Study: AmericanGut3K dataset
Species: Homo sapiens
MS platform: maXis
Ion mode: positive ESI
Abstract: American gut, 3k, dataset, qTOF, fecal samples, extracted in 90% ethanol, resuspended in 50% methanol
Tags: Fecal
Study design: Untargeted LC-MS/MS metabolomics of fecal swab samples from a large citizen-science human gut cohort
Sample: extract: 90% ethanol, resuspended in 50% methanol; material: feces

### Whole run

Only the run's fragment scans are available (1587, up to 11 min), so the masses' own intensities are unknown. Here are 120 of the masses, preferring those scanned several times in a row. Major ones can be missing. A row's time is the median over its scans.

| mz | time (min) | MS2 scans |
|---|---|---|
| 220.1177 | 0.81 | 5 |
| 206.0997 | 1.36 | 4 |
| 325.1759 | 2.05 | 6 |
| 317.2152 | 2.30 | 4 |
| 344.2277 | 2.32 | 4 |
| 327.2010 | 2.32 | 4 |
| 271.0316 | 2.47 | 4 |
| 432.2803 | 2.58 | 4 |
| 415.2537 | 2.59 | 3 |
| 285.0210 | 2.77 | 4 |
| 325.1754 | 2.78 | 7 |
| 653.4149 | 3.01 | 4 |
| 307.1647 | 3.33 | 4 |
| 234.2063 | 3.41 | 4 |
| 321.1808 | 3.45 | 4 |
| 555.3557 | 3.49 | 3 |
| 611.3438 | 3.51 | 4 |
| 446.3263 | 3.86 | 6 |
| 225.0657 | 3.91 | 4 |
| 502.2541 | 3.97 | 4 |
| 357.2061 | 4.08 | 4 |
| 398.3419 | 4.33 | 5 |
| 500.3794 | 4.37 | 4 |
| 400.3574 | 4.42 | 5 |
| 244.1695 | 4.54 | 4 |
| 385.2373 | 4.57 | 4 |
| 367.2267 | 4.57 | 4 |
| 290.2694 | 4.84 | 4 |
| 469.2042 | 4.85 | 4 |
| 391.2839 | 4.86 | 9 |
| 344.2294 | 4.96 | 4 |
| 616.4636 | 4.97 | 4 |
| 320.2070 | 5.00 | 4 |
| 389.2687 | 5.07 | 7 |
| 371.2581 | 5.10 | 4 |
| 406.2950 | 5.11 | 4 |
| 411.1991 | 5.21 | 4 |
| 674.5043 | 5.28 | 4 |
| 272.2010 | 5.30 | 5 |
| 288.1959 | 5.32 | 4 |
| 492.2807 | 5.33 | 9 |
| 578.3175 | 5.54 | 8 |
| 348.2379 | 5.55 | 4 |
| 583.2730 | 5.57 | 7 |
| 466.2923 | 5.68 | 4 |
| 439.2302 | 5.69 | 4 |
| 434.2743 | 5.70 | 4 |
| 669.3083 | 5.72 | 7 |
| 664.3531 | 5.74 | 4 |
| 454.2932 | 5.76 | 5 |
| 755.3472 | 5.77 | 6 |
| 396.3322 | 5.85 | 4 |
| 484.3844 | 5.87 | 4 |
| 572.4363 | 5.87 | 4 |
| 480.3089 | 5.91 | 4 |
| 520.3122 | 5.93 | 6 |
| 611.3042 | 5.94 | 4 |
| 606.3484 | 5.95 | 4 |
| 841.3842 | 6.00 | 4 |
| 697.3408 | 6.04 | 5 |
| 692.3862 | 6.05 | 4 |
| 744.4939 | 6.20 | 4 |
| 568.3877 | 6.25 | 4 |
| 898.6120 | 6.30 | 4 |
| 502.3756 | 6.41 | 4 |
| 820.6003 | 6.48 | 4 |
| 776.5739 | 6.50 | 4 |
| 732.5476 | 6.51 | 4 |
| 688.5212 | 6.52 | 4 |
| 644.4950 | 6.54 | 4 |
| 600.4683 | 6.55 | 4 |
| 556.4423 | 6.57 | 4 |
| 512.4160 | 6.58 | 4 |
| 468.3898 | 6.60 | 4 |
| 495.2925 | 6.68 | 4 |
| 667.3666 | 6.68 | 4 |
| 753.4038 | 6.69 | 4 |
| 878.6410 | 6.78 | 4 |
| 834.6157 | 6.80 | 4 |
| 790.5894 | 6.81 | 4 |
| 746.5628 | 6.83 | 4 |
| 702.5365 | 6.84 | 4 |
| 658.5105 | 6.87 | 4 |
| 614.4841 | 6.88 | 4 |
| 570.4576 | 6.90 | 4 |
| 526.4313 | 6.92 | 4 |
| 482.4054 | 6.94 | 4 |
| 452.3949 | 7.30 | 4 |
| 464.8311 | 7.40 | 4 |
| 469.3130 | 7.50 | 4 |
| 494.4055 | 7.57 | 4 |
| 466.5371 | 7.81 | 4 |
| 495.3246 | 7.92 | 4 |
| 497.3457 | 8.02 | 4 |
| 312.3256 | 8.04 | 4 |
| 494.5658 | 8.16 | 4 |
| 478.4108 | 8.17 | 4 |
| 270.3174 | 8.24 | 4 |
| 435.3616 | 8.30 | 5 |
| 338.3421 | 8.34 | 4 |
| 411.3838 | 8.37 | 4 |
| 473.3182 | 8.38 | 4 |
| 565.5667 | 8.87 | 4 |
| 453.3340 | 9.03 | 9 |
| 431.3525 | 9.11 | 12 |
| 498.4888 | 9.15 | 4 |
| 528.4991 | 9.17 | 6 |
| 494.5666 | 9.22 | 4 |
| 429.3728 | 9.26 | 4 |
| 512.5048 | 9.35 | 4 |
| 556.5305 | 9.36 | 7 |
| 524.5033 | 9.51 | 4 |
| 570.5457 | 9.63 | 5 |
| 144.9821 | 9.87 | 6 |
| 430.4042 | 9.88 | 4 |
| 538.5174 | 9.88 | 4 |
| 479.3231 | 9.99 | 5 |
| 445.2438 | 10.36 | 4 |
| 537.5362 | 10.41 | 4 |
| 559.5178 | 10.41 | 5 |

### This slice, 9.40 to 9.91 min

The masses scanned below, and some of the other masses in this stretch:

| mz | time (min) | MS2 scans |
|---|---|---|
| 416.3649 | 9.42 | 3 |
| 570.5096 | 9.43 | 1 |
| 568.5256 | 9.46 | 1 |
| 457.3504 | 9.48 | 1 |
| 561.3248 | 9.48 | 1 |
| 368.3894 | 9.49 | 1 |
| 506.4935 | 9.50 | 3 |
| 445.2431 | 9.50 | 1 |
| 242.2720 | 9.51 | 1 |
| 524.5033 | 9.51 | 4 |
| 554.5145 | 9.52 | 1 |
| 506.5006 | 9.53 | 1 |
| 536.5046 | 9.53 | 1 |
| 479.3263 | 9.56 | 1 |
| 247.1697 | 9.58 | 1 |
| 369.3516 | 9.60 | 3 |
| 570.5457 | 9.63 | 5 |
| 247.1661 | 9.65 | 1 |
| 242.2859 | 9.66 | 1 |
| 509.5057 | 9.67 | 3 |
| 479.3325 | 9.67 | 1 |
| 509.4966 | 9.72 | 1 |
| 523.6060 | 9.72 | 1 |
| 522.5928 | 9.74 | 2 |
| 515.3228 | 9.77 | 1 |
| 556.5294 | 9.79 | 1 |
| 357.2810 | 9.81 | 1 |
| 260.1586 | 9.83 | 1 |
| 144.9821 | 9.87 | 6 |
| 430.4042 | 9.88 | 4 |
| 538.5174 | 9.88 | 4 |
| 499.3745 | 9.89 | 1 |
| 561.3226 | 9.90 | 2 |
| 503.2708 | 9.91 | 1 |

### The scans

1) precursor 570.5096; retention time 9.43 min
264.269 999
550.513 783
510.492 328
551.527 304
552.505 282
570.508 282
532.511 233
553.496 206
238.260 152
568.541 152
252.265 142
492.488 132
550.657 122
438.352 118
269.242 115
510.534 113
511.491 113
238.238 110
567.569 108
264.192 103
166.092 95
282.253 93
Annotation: Tentative composition C34H68NO5+.

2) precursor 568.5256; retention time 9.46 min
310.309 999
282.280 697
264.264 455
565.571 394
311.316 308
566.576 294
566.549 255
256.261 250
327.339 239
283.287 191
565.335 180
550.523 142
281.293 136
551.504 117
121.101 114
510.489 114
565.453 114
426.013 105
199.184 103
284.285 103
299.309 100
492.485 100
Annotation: Tentative composition C35H70NO4+. This scan alone may not settle the call.

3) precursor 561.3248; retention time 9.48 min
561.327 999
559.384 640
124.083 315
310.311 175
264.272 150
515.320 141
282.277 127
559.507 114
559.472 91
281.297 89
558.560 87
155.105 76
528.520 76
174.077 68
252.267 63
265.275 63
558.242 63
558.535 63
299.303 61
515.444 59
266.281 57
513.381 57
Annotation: Mass differences fit CH2O2 to 515.320.

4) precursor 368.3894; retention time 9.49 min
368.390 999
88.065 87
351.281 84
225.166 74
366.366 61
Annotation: Tentative composition C24H50NO+.

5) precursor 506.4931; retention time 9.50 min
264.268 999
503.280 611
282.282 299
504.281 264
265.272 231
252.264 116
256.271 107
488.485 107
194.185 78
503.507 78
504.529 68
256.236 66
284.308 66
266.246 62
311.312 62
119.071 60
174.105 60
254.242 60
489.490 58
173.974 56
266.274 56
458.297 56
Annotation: Tentative composition C33H64NO2+.

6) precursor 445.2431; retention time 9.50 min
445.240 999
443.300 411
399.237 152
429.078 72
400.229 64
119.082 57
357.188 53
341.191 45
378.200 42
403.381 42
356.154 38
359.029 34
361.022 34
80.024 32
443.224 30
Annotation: Mass differences fit CH2O2 to 399.237. Fragments with one fitting formula: 80.024 C3H2N3+.

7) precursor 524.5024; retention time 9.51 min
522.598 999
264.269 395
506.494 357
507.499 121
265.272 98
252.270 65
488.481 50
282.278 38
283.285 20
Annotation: ceramide; Cer 18:1;O2/15:0; C33H65NO3; [M+H]+.
Annotated peaks:
  264.269 C18H34N+
  488.481 C33H62NO+
  506.494 C33H64NO2+

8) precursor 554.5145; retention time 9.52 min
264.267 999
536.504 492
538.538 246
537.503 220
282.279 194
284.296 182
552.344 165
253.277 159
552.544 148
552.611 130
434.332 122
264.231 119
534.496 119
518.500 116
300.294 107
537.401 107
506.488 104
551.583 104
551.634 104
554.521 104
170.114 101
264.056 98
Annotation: Probably Cer 34:1;O3, C34H67NO4, as [M+H]+. Estimated probability 0.75.
Annotated peaks:
  264.231 C17H30NO+
  264.267 C18H34N+
  282.279 C18H36NO+
  284.296 C18H38NO+
  536.504 C34H66NO3+

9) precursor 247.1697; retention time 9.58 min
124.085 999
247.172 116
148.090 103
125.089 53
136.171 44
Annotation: Tentative composition C16H23O2+. This scan alone may not settle the call. Much of the strong signal is not assigned to this ion.

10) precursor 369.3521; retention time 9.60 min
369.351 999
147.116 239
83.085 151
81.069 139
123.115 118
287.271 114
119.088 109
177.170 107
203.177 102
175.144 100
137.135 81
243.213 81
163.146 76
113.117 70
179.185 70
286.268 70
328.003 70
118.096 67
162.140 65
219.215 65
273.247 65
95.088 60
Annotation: Composition C27H45+; not identified further.

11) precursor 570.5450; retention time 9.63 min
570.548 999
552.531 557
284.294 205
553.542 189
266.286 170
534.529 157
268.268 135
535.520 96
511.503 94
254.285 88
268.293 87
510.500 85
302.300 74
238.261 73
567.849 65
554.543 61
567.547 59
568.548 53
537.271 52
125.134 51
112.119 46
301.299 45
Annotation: Ion C35H72NO4+, likely [M+H]+ of C35H71NO4; structure open. Estimated probability 0.75. Likely class: Sphingolipids.
Annotated peaks:
  254.285 C17H36N+
  284.294 C18H38NO+
  552.531 C35H70NO3+
  570.548 C35H72NO4+ precursor

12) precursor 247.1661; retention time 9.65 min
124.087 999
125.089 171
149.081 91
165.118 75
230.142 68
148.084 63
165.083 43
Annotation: Tentative composition C12H19N6+. This scan alone may not settle the call. Estimated probability 0.90.
Annotated peaks:
  124.087 C6H10N3+

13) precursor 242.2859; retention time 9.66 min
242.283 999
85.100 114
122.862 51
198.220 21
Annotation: Tentative composition C16H36N+. This scan alone may not settle the call.

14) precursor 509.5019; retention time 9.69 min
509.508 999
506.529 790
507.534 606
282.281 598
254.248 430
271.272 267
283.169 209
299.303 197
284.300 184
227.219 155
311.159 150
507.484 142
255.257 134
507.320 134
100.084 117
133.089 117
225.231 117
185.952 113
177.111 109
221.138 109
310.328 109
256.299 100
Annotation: No confident match or formula.

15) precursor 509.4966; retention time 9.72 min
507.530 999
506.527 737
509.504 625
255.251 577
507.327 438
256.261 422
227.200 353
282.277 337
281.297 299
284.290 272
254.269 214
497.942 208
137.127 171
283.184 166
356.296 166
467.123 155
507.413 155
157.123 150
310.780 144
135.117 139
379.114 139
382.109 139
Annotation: Possibly a dimer of the ion at 255.251. Fragments with one fitting formula: 157.123 C9H17O2+, 135.117 C10H15+.

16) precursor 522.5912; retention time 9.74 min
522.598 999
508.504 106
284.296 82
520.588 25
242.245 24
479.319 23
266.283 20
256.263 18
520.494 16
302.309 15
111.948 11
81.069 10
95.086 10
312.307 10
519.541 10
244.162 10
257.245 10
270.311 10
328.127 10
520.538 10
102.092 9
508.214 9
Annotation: Fragments with one fitting formula: 102.092 C5H12NO+, 95.086 C7H11+.

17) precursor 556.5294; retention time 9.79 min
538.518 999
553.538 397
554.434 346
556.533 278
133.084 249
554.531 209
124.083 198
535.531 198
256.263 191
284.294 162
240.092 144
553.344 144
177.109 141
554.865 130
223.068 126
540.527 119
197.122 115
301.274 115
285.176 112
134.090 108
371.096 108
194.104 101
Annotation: Composition C34H70NO4+; not identified further.

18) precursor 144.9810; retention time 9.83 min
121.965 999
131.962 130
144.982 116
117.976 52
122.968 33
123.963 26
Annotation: Likely inorganic or metal-containing ion. Estimated probability 0.80.

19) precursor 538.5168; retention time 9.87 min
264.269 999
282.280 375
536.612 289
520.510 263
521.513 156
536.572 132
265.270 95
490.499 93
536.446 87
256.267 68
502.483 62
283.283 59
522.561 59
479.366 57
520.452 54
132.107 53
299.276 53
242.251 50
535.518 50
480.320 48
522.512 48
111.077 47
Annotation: Fragments are those of a ceramide. Mass fits Cer 18:1;O2/16:0, C34H67NO3, as [M+H]+. Double-bond positions are not determined.
Annotated peaks:
  264.269 C18H34N+
  282.280 C18H36NO+
  490.499 C33H64NO+
  520.510 C34H66NO2+

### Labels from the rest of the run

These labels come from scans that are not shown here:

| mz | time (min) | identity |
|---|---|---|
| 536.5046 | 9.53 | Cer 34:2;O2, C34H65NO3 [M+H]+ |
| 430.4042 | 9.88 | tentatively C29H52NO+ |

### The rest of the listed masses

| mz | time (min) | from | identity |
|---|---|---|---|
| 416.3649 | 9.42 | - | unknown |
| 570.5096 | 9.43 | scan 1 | tentatively C34H68NO5+ |
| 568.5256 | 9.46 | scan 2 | tentatively C35H70NO4+ |
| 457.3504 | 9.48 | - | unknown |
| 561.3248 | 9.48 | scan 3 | unknown |
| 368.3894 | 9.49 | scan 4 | tentatively C24H50NO+ |
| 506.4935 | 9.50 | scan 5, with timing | probably [M+H-H2O]+ of the molecule that gives 524.5033 (Cer 18:1;O2/15:0) |
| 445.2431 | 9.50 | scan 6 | unknown |
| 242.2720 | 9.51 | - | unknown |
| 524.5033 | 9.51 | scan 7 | Cer 18:1;O2/15:0, C33H65NO3 [M+H]+ |
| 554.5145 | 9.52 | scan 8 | likely Cer 34:1;O3, C34H67NO4 [M+H]+ |
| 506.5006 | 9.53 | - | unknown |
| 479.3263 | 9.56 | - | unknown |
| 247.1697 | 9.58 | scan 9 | tentatively C16H23O2+ (the spectrum may be mixed) |
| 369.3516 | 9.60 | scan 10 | probably C27H45+ |
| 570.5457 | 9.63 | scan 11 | probably C35H71NO4 [M+H]+ |
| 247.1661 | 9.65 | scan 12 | tentatively C12H19N6+ |
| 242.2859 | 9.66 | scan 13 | tentatively C16H36N+ |
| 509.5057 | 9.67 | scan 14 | unknown |
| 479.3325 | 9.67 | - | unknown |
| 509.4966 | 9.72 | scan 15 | unknown |
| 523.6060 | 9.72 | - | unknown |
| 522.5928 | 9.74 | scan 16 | unknown |
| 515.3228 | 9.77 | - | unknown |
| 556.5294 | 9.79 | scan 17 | probably C34H70NO4+ |
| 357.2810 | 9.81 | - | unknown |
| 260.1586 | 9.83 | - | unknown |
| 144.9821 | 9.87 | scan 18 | probably an inorganic or metal-containing ion |
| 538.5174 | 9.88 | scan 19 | Cer 18:1;O2/16:0, C34H67NO3 [M+H]+ |
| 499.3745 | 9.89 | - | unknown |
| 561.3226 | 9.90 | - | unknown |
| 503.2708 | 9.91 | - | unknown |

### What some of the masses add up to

- At 9.51 min, 2 masses probably come from one molecule, Cer 18:1;O2/15:0 (C33H65NO3): 524.5033 [M+H]+ and 506.4935 [M+H-H2O]+.